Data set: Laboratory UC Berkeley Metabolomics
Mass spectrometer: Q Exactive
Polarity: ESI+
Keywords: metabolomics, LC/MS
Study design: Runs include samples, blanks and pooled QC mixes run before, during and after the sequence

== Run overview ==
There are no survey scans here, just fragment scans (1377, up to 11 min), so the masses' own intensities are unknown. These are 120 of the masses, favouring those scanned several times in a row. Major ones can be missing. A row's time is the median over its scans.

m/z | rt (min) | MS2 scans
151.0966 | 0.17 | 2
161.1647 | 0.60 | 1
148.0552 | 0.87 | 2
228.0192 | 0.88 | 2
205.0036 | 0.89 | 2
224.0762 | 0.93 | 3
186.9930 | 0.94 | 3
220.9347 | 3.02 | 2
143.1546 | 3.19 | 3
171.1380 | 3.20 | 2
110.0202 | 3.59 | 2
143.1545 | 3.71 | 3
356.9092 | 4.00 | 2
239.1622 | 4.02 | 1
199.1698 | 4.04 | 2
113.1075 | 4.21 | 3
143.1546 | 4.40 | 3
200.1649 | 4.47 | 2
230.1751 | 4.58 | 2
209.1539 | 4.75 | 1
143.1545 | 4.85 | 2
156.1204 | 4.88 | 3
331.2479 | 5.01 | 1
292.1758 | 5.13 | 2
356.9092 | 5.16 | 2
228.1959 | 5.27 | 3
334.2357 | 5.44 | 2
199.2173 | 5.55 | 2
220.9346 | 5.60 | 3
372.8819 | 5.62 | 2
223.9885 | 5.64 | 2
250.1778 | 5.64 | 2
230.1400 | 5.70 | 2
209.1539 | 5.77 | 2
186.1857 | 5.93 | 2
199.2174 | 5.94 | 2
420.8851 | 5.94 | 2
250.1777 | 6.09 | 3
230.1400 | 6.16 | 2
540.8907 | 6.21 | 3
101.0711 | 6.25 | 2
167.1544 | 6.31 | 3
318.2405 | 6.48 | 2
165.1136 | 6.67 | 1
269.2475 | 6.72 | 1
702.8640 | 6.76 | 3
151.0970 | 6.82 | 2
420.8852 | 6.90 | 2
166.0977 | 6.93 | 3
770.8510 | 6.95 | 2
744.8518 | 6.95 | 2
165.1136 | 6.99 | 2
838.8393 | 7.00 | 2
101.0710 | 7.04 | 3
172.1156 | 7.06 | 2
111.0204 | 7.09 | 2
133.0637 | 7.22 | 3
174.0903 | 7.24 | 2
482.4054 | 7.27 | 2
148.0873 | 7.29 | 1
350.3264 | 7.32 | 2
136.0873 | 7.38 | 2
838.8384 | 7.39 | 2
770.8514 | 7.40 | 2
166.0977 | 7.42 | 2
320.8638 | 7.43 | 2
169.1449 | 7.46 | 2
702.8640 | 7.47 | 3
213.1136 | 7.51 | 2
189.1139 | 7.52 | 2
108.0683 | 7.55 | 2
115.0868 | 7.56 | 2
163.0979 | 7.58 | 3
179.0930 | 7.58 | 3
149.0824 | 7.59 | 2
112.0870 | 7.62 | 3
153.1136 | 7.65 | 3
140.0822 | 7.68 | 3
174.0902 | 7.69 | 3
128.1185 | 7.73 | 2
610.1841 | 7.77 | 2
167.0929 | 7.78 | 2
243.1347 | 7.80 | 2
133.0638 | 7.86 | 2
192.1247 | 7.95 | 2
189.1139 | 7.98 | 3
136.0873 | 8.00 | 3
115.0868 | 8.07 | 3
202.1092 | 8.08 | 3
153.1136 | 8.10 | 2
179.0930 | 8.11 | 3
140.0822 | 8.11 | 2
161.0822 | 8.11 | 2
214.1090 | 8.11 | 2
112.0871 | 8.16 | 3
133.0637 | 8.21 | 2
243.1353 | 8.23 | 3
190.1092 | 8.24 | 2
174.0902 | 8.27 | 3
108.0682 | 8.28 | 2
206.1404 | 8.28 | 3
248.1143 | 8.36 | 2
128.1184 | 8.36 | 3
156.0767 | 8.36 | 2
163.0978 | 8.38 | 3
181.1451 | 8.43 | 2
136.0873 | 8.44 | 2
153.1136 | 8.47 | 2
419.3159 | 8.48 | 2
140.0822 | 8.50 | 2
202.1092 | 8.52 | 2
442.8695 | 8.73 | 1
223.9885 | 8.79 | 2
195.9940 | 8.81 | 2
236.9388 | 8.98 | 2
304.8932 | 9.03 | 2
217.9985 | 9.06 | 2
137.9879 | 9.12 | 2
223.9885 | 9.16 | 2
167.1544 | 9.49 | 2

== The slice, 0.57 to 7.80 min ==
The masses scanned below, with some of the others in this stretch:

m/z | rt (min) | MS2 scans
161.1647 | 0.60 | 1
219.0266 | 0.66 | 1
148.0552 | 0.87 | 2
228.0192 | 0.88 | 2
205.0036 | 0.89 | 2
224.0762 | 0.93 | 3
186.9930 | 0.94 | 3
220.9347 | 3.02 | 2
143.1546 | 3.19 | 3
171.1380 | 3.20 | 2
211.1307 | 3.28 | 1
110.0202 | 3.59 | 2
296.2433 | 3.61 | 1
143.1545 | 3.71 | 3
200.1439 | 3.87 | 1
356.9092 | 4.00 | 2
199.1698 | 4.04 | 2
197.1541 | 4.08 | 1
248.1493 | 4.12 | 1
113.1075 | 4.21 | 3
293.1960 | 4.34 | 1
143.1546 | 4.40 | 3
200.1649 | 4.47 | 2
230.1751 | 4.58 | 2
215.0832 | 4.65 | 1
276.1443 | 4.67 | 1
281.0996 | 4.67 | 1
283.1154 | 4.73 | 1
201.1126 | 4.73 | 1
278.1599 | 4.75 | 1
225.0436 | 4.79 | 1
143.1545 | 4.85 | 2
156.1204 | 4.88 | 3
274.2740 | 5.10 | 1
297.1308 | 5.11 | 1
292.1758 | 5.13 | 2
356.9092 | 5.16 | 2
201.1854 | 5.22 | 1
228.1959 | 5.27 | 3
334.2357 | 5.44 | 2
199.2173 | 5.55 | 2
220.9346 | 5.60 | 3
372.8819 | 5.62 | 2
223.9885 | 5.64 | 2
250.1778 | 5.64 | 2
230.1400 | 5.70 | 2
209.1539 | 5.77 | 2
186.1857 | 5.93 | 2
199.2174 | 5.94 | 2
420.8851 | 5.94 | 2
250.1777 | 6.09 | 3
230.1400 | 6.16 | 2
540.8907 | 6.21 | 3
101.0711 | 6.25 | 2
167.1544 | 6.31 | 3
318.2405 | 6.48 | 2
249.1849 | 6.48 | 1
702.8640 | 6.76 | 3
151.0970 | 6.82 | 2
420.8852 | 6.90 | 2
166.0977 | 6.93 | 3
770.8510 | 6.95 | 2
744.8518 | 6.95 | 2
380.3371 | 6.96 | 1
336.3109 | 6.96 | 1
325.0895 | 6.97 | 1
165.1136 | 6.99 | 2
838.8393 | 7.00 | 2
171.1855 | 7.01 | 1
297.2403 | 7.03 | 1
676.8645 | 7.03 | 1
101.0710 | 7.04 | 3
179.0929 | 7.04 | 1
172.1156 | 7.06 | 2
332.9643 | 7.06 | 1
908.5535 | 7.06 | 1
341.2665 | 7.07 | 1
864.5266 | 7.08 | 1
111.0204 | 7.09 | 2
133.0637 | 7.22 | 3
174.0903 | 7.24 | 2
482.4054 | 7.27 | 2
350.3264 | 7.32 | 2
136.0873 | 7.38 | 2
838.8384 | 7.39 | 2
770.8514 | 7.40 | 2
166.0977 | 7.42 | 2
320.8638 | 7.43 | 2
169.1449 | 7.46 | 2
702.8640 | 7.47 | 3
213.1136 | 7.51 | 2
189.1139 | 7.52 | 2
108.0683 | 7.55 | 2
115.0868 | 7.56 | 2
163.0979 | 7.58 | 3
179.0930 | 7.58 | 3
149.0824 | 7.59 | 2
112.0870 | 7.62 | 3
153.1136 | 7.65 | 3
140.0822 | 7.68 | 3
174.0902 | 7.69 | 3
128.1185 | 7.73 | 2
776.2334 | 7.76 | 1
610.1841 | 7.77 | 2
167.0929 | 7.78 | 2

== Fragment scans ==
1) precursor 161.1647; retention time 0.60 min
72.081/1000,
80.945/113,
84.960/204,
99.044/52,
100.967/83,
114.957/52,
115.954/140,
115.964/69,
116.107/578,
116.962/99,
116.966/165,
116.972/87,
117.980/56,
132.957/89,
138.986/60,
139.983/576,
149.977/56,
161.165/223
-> Ion C8H21N2O+, likely [M+H]+ of C8H20N2O; structure open. Likely class: Organonitrogen compounds.
Structure candidates for C8H20N2O [M+H]+, most likely first:
- 0.38 2-[2-(dimethylamino)ethoxy]-N,N-dimethylethanamine, CN(C)CCOCCN(C)C
- 0.62 something else
Peaks:
- 161.165: precursor
- 116.107: C6H14NO+ loss of C2H7N
- 72.081: C4H10N+ loss of C4H11NO

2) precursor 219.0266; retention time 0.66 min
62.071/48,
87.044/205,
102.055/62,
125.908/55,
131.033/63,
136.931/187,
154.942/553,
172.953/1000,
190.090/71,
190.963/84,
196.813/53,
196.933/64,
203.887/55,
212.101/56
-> Reads as inorganic or metal-containing ion.

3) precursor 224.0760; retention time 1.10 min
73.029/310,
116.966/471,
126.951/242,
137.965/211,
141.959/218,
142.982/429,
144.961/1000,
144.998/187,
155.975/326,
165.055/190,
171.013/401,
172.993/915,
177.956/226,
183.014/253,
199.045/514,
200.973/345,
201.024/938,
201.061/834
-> Low-mass fragments fit 73.029 C3H5O2+. Formula: undetermined. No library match.

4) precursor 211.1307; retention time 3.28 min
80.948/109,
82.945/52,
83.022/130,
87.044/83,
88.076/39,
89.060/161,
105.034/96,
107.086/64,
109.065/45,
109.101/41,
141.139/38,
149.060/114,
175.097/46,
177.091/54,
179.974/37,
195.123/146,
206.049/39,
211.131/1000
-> Ion formula C10H20NaO3+; adduct and structure open. Another ion of the same compound would help confirm this.

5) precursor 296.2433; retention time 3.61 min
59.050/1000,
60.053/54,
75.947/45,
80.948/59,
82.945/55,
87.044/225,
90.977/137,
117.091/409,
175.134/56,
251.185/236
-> Ion formula probably C14H34NO5+.
Structure candidates for C14H30O5 [M+NH4]+, most likely first:
- 0.27 CCOCC(C)OCC(C)OCC(C)OCC(C)O
- 0.08 2-[2-[2-(2-ethoxypropoxy)propoxy]propoxy]propan-1-ol, CCOC(C)COC(C)COC(C)COC(C)CO
- 0.03 CCOCCCOCCCOCCCOCCCO (in silico)
- 0.62 something else
Peaks:
- 251.185: C12H27O5+ loss of C2H7N
- 117.091: C6H13O2+
- 87.044: C4H7O2+
- 59.050: C3H7O+

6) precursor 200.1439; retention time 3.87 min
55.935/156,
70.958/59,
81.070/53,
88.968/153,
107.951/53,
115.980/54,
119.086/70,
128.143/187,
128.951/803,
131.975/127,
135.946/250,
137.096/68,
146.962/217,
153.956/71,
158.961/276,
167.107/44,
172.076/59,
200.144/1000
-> Low-mass fragments fit 119.086 C9H11+, 81.070 C6H9+. Formula: undetermined. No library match.

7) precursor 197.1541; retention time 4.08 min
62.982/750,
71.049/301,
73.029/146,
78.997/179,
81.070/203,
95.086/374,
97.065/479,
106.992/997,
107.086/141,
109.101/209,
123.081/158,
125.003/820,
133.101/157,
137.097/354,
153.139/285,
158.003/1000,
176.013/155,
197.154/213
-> Ion formula C12H21O2+; adduct and structure open. Much of the strong signal is not assigned to this ion.

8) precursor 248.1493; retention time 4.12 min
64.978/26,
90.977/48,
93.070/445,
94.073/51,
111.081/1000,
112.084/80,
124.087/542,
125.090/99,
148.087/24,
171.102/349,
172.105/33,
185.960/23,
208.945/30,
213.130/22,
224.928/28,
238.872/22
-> Low-mass fragments fit 171.102 C9H15O3+, 124.087 C6H10N3+, 111.081 C7H11O+. Formula: undetermined. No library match.

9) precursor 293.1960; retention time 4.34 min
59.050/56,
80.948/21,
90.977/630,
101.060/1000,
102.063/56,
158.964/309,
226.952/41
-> Ion C14H29O6+, likely [M+H]+ of C14H28O6; structure open.
Peaks:
- 101.060: C5H9O2+ loss of C9H20O4
- 59.050: C3H7O+

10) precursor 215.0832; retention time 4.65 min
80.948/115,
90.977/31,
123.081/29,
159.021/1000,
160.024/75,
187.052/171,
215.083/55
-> Ion C10H16O3P+, likely [M+H]+ of C10H15O3P; structure open.
Structure candidates for C10H15O3P [M+H]+, most likely first:
- 0.45 diethoxyphosphorylbenzene, CCOP(=O)(OCC)c1ccccc1
- 0.05 diethyl phenyl phosphite, CCOP(OCC)Oc1ccccc1
- 0.50 something else
Peaks:
- 215.083: precursor
- 187.052: C8H12O3P+ loss of C2H4
- 159.021: C6H8O3P+ loss of C4H8

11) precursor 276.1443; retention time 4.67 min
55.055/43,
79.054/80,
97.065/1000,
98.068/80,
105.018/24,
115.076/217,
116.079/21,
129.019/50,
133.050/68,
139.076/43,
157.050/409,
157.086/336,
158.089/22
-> Ion C12H22NO6+, likely [M+NH4]+ of C12H18O6; structure open.
Peaks:
- 157.086: C8H13O3+ loss of C4H9NO3
- 157.050: C7H9O4+ loss of C5H13NO2
- 139.076: C8H11O2+ loss of C4H11NO4
- 133.050: C5H9O4+ loss of C7H13NO2
- 129.019: C5H5O4+ loss of C7H17NO2
- 115.076: C6H11O2+ loss of C6H11NO4
- 97.065: C6H9O+ loss of C6H13NO5
- 79.054: C6H7+ loss of C6H15NO6
- 55.055: C4H7+

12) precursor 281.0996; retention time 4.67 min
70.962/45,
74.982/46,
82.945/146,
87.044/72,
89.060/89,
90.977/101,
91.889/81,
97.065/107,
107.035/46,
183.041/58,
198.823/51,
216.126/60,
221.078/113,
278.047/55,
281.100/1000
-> Comes out with scan 11, and the two masses fit one molecule, C12H18O6, as [M+NH4]+ there and [M+Na]+ here. So this ion is probably C12H18NaO6+.

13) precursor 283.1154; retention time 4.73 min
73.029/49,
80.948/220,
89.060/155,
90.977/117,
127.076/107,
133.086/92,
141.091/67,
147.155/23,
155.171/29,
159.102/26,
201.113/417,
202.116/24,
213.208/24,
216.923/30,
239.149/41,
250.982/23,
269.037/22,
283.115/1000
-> Ion C12H20NaO6+, likely [M+Na]+ of C12H20O6; structure open. Another ion of the same compound would help confirm this.
Peaks:
- 283.115: precursor
- 201.113: C10H17O4+ loss of C2H3NaO2
- 159.102: C8H15O3+ loss of C4H5NaO3
- 141.091: C8H13O2+ loss of C4H7NaO4
- 133.086: C6H13O3+ loss of C6H7NaO3
- 127.076: C7H11O2+ loss of C5H9NaO4
- 89.060: C4H9O2+ loss of C8H11NaO4
- 73.029: C3H5O2+

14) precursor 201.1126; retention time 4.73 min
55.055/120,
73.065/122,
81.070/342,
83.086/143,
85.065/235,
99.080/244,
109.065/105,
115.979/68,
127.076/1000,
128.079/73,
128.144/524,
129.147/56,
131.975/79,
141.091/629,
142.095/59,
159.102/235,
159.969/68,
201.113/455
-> Ion formula C10H17O4+; adduct and structure open.
Peaks:
- 201.113: precursor
- 159.102: C8H15O3+ loss of C2H2O
- 141.091: C8H13O2+ loss of C2H4O2
- 127.076: C7H11O2+ loss of C3H6O2
- 109.065: C7H9O+ loss of C3H8O3
- 99.080: C6H11O+ loss of C4H6O3
- 85.065: C5H9O+ loss of C5H8O3
- 83.086: C6H11+ loss of C4H6O4
- 81.070: C6H9+ loss of C4H8O4
- 73.065: C4H9O+ loss of C6H8O3
- 55.055: C4H7+ loss of C6H10O4

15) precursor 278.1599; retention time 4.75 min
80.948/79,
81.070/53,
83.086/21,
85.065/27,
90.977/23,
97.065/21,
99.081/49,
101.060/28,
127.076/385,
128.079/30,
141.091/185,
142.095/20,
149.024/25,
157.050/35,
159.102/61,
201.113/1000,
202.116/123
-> Comes out with scan 13, and together they fit one molecule, C12H20O6, as [M+Na]+ there and [M+NH4]+ here. So this ion is probably C12H24NO6+.
Peaks:
- 201.113: C10H17O4+ loss of C2H7NO2
- 159.102: C8H15O3+ loss of C4H9NO3
- 141.091: C8H13O2+ loss of C4H11NO4
- 127.076: C7H11O2+ loss of C5H13NO4
- 99.081: C6H11O+ loss of C6H13NO5
- 81.070: C6H9+ loss of C6H15NO6

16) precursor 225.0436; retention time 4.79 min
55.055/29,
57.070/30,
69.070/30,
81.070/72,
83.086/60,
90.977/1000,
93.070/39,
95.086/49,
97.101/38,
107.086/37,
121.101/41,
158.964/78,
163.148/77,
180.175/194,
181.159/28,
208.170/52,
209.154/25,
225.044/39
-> Low-mass fragments fit 83.086 C6H11+, 81.070 C6H9+. Formula: undetermined. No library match.

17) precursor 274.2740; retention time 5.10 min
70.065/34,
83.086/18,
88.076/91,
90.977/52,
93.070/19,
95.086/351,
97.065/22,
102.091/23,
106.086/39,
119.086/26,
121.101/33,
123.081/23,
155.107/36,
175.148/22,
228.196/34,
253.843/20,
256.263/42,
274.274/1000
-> Ion formula C16H36NO2+; adduct and structure open.
Peaks:
- 274.274: precursor
- 256.263: C16H34NO+ loss of H2O
- 121.101: C9H13+
- 106.086: C4H12NO2+ loss of C12H24
- 102.091: C5H12NO+ loss of C11H24O
- 97.065: C6H9O+
- 95.086: C7H11+
- 93.070: C7H9+
- 88.076: C4H10NO+ loss of C12H26O
- 83.086: C6H11+
- 70.065: C4H8N+

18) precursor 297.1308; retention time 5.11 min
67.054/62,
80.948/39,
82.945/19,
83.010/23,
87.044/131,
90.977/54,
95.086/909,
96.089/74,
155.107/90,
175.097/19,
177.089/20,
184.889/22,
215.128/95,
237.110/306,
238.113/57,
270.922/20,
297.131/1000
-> Ion C13H22NaO6+, likely [M+Na]+ of C13H22O6; structure open.
Structure candidates for C13H22O6 [M+Na]+, most likely first:
- 0.05 (3,5-diacetyloxy-2,4-dimethylpentyl) acetate, CC(=O)OCC(C)C(OC(C)=O)C(C)COC(C)=O
- 0.05 2,2-bis(acetyloxymethyl)pentyl acetate, CCCC(COC(C)=O)(COC(C)=O)COC(C)=O
- 0.04 4,7-diacetyloxyheptyl acetate, CC(=O)OCCCC(CCCOC(C)=O)OC(C)=O
- 0.86 something else
Peaks:
- 297.131: precursor
- 237.110: C11H18NaO4+ loss of C2H4O2
- 215.128: C11H19O4+ loss of C2H3NaO2
- 155.107: C9H15O2+ loss of C4H7NaO4
- 95.086: C7H11+
- 87.044: C4H7O2+
- 67.054: C5H7+

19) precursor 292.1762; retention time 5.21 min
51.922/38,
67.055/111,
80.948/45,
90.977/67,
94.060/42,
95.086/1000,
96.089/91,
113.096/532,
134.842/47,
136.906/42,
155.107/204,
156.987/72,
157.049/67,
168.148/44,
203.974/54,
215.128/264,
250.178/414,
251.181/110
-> Comes out with scan 18, and the two masses fit one molecule, C13H22O6, as [M+Na]+ there and [M+NH4]+ here. From this scan alone: Low-mass fragments fit 155.107 C9H15O2+, 113.096 C7H13O+, 95.086 C7H11+, 67.055 C5H7+. Ranked ion formulas (unconfirmed): C13H26NO6+ 0.32. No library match.

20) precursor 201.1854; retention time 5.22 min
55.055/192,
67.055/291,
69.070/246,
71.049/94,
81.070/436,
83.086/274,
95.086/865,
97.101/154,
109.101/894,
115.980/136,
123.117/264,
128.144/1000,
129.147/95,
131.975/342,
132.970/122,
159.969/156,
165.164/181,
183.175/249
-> Ion C12H25O2+, likely [M+H]+ of C12H24O2; structure open.
Structure candidates for C12H24O2 [M+H]+, most likely first:
- 0.13 dodec-6-ene-1,12-diol, OCCCCCC=CCCCCCO
- 0.87 something else
Peaks:
- 183.175: C12H23O+ loss of H2O
- 165.164: C12H21+ loss of 2 H2O
- 123.117: C9H15+
- 109.101: C8H13+
- 97.101: C7H13+ loss of C5H12O2
- 95.086: C7H11+
- 83.086: C6H11+ loss of C6H14O2
- 81.070: C6H9+
- 71.049: C4H7O+ loss of C8H18O
- 69.070: C5H9+ loss of C7H16O2
- 67.055: C5H7+
- 55.055: C4H7+ loss of C8H18O2

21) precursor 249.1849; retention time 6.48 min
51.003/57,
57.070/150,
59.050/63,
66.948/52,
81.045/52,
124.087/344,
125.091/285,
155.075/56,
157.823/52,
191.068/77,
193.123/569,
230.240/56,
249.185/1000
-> Likely 3',5'-Bis(tert-butyl)-4'-hydroxyacetophenone, CC(=O)c1cc(C(C)(C)C)c(O)c(C(C)(C)C)c1 (C16H24O2, [M+H]+). A better scan would help confirm this.
Structure candidates for C16H24O2 [M+H]+, most likely first:
- 0.71 3',5'-Bis(tert-butyl)-4'-hydroxyacetophenone, CC(=O)c1cc(C(C)(C)C)c(O)c(C(C)(C)C)c1
- 0.03 1-(3,5-ditert-butyl-2-hydroxyphenyl)ethanone, CC(=O)c1cc(C(C)(C)C)cc(C(C)(C)C)c1O
- 0.03 7-tert-butyl-2,2,8-trimethyl-3,4-dihydrochromen-6-ol, Cc1c2c(cc(O)c1C(C)(C)C)CCC(C)(C)O2
- 0.23 something else
Peaks:
- 249.185: precursor
- 193.123: C12H17O2+ (piece *c1cc(C(C)=O)cc(C(C)(C)C)c1O)
- 59.050: C3H7O+ loss of C13H18O
- 57.070: C4H9+ (piece *C(C)(C)C)

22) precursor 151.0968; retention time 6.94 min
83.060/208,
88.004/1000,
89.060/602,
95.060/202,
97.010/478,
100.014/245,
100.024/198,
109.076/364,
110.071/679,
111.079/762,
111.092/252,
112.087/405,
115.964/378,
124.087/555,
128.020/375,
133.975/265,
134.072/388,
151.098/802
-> Mass differences fit NH3 to 134.072, HCN to 124.087. Low-mass fragments fit 134.072 C7H8N3+, 124.087 C6H10N3+, 112.087 C5H10N3+, 110.071 C5H8N3+, 109.076 C6H9N2+, 95.060 C5H7N2+, 89.060 C4H9O2+, 83.060 C4H7N2+. Commonly read as 110.071 (histidine immonium), 89.060 (polyethylene glycol unit), though other structures fit. Formula: undetermined. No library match.

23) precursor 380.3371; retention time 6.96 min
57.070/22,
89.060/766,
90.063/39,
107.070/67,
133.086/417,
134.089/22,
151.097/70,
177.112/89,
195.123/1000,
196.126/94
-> [M+NH4]+ of C20H42O5; a weak lead is 3,6,9,12-Tetraoxatetracosan-1-ol, CCCCCCCCCCCCOCCOCCOCCOCCO or something close to it. Likely class: Organooxygen compounds.
Peaks:
- 195.123: C8H19O5+ loss of C12H27N
- 151.097: C6H15O4+
- 107.070: C4H11O3+

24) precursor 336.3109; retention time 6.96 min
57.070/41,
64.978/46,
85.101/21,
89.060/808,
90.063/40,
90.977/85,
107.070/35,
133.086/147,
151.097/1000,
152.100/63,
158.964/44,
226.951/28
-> Likely Triethylene Glycol Monododecyl Ether, CCCCCCCCCCCCOCCOCCOCCO or a close isomer (C18H38O4, [M+NH4]+). Likely class: Organooxygen compounds.
Peaks:
- 151.097: C6H15O4+ loss of C12H27N
- 57.070: C4H9+

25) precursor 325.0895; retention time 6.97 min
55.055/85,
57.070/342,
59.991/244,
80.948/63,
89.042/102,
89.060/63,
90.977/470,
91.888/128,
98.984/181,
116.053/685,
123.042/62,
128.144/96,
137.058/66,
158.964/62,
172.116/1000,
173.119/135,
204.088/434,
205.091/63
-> Low-mass fragments fit 89.060 C4H9O2+, 57.070 C4H9+, 55.055 C4H7+. Formula: undetermined. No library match.

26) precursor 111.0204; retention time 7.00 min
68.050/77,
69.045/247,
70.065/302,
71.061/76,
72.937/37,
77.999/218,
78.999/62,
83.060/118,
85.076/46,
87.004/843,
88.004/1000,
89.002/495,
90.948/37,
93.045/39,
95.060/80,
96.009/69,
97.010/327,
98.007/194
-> Formula: undetermined. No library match.

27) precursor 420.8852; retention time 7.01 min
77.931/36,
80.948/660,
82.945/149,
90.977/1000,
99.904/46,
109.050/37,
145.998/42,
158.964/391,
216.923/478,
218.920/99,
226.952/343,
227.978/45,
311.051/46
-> Reads as inorganic or metal-containing ion.

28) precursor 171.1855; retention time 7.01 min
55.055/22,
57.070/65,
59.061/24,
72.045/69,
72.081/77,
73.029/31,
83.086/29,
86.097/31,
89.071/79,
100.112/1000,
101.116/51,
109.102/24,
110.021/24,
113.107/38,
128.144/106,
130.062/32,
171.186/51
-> Ion C10H23N2+, likely [M+H]+ of C10H22N2; structure open.
Peaks:
- 171.186: precursor
- 128.144: C8H18N+ loss of C2H5N
- 100.112: C6H14N+ loss of C4H9N
- 72.081: C4H10N+ loss of C6H13N
- 57.070: C4H9+ loss of C6H14N2

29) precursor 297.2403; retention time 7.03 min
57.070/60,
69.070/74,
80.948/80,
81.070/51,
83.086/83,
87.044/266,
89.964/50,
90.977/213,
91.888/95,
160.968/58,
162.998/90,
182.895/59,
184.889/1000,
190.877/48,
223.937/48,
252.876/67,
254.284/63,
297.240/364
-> Ion formula C16H34NaO3+; adduct and structure open. Another ion of the same compound would help confirm this. Much of the strong signal is not assigned to this ion.

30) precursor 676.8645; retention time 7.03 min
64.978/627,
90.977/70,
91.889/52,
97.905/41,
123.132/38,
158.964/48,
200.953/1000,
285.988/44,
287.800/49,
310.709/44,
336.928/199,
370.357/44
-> Reads as inorganic or metal-containing ion.

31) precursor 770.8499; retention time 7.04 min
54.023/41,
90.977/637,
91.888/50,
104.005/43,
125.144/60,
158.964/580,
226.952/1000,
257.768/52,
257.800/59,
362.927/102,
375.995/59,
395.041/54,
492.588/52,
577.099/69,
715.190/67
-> Reads as salt cluster ion. A better scan would help confirm this.

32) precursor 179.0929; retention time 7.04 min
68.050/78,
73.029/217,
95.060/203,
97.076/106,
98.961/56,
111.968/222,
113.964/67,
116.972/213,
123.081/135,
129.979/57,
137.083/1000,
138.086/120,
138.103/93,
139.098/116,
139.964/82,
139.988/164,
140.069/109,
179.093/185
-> Ion C8H11N4O+, likely [M+H]+ of C8H10N4O; structure open. A better scan would help confirm this.
Peaks:
- 179.093: precursor
- 140.069: C5H8N4O+•
- 137.083: C6H9N4+ loss of C2H2O
- 97.076: C5H9N2+ loss of C3H2N2O
- 95.060: C5H7N2+ loss of C3H4N2O
- 68.050: C4H6N+ loss of C4H5N3O

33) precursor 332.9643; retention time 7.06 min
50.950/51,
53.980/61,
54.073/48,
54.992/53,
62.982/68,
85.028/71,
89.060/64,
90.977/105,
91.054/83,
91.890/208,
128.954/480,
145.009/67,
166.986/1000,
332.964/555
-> Reads as inorganic or metal-containing ion.

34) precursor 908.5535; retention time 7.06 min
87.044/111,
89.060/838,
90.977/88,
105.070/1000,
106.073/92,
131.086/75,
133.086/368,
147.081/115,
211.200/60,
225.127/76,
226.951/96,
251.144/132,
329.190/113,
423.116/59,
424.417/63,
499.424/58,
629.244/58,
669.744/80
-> Low-mass fragments fit 133.086 C6H13O3+, 131.086 C10H11+, 105.070 C8H9+, 89.060 C4H9O2+, 87.044 C4H7O2+. Commonly read as 133.086 (polyethylene glycol unit), 89.060 (polyethylene glycol unit), though other structures fit. Formula: undetermined. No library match.

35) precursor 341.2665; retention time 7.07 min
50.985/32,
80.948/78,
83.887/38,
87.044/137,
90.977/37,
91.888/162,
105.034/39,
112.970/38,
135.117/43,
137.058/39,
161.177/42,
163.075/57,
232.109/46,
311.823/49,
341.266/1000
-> Ion formula C18H38NaO4+; adduct and structure open. Another ion of the same compound would help confirm this.

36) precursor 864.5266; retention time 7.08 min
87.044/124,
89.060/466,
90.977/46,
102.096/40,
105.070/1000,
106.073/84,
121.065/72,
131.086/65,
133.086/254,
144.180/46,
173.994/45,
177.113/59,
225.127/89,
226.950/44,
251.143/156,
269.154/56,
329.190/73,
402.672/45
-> Low-mass fragments fit 133.086 C6H13O3+, 131.086 C10H11+, 121.065 C8H9O+, 105.070 C8H9+, 89.060 C4H9O2+, 87.044 C4H7O2+. Commonly read as 133.086 (polyethylene glycol unit), 89.060 (polyethylene glycol unit), though other structures fit. Formula: undetermined. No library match.

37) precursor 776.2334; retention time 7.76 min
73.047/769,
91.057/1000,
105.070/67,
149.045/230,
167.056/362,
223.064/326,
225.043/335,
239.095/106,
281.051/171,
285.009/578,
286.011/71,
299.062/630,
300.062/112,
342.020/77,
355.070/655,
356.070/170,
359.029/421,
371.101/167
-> Low-mass fragments fit 149.045 C5H9O5+, 105.070 C8H9+. Formula: undetermined. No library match.

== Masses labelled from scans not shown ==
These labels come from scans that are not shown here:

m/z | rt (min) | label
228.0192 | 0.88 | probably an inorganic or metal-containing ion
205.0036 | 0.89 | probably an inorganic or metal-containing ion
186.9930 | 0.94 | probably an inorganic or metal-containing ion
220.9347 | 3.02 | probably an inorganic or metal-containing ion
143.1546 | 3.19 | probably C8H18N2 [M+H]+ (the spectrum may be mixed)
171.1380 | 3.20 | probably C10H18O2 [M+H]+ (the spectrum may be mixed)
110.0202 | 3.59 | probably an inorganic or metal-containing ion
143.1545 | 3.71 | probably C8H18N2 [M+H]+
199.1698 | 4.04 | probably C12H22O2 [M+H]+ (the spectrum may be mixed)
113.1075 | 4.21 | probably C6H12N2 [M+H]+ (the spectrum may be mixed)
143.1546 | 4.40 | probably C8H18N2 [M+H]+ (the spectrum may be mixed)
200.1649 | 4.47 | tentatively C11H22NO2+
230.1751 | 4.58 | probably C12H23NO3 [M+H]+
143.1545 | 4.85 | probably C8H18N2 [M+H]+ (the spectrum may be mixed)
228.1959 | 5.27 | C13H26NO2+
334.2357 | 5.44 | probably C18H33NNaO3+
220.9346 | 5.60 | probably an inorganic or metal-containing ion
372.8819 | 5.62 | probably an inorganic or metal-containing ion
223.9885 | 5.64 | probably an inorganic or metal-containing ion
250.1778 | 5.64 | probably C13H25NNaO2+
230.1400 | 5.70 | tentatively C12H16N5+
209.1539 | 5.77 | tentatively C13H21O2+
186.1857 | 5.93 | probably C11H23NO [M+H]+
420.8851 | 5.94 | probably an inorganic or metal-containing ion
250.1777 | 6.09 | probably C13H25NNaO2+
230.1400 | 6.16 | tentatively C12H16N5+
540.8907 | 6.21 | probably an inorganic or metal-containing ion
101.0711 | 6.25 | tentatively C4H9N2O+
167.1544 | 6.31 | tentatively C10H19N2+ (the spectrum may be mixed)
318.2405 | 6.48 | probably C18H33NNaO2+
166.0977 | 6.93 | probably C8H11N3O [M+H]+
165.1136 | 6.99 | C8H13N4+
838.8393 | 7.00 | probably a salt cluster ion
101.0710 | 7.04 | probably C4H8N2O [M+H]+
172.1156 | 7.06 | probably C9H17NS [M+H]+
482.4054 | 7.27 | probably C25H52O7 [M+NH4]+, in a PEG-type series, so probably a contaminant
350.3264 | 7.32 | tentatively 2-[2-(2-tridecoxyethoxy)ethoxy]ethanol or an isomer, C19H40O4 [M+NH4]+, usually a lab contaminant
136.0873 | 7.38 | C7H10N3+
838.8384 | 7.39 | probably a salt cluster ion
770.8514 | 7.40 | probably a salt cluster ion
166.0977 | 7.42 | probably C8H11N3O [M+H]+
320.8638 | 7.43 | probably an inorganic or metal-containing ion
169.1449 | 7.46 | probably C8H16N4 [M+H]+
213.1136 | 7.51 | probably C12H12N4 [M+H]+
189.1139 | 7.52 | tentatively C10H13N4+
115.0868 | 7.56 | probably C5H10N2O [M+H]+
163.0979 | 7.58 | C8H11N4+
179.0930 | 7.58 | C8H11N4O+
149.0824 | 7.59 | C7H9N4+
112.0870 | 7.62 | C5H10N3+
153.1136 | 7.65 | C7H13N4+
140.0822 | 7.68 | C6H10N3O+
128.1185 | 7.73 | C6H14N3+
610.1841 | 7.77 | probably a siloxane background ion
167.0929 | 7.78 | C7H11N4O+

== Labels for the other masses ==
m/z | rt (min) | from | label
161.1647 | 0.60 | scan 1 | probably C8H20N2O [M+H]+
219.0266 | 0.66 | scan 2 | probably an inorganic or metal-containing ion
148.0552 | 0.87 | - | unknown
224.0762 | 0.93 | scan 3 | unknown
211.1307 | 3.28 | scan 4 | probably C10H20NaO3+
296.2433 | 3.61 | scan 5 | tentatively C14H34NO5+
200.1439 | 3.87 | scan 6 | unknown
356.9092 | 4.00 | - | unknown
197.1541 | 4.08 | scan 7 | probably C12H21O2+ (the spectrum may be mixed)
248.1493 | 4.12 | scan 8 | unknown
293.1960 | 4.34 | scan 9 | probably C14H28O6 [M+H]+
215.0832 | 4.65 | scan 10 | probably C10H15O3P [M+H]+
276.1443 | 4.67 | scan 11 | probably C12H18O6 [M+NH4]+
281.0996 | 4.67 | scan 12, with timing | probably [M+Na]+ of the molecule that gives 276.1443 (C12H18O6)
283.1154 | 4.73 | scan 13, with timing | probably [M+Na]+ of the molecule that gives 278.1599 (C12H20O6)
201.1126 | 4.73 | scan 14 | C10H17O4+
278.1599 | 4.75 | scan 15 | probably C12H20O6 [M+NH4]+
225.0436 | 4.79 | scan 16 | unknown
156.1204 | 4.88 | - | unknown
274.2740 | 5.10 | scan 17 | C16H36NO2+
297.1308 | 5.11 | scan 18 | probably C13H22O6 [M+Na]+
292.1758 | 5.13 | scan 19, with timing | probably [M+NH4]+ of the molecule that gives 297.1308 (C13H22O6)
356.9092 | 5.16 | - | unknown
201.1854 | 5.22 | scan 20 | probably C12H24O2 [M+H]+
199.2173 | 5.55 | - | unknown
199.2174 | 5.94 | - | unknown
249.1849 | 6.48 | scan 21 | likely 3',5'-Bis(tert-butyl)-4'-hydroxyacetophenone, C16H24O2 [M+H]+, usually a lab contaminant
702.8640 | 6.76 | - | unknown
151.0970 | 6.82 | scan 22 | unknown
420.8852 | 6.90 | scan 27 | probably an inorganic or metal-containing ion
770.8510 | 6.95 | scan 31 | probably a salt cluster ion
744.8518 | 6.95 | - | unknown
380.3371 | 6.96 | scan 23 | tentatively 3,6,9,12-Tetraoxatetracosan-1-ol or an isomer, C20H42O5 [M+NH4]+, usually a lab contaminant
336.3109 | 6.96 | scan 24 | likely Triethylene Glycol Monododecyl Ether or an isomer, C18H38O4 [M+NH4]+, usually a lab contaminant
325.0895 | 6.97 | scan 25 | unknown
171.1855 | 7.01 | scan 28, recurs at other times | probably C10H22N2 [M+H]+ (perhaps background, or a peak's tail)
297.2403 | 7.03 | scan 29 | probably C16H34NaO3+ (the spectrum may be mixed)
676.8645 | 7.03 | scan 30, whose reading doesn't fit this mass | unknown
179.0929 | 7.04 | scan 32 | probably C8H10N4O [M+H]+
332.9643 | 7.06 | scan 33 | probably an inorganic or metal-containing ion
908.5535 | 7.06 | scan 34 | unknown
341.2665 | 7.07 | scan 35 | probably C18H38NaO4+
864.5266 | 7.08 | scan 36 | unknown
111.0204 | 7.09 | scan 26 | unknown
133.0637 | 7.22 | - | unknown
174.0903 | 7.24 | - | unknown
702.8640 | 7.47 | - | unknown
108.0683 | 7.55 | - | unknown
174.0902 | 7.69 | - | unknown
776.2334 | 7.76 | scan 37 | unknown

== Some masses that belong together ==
- At 4.67 min, 2 masses probably come from one molecule, C12H18O6: 276.1443 [M+NH4]+ and 281.0996 [M+Na]+.
- At 4.75 min, 2 masses probably come from one molecule, C12H20O6: 278.1599 [M+NH4]+ and 283.1154 [M+Na]+.
- At 5.11 min, 2 masses probably come from one molecule, C13H22O6: 297.1308 [M+Na]+ and 292.1758 [M+NH4]+.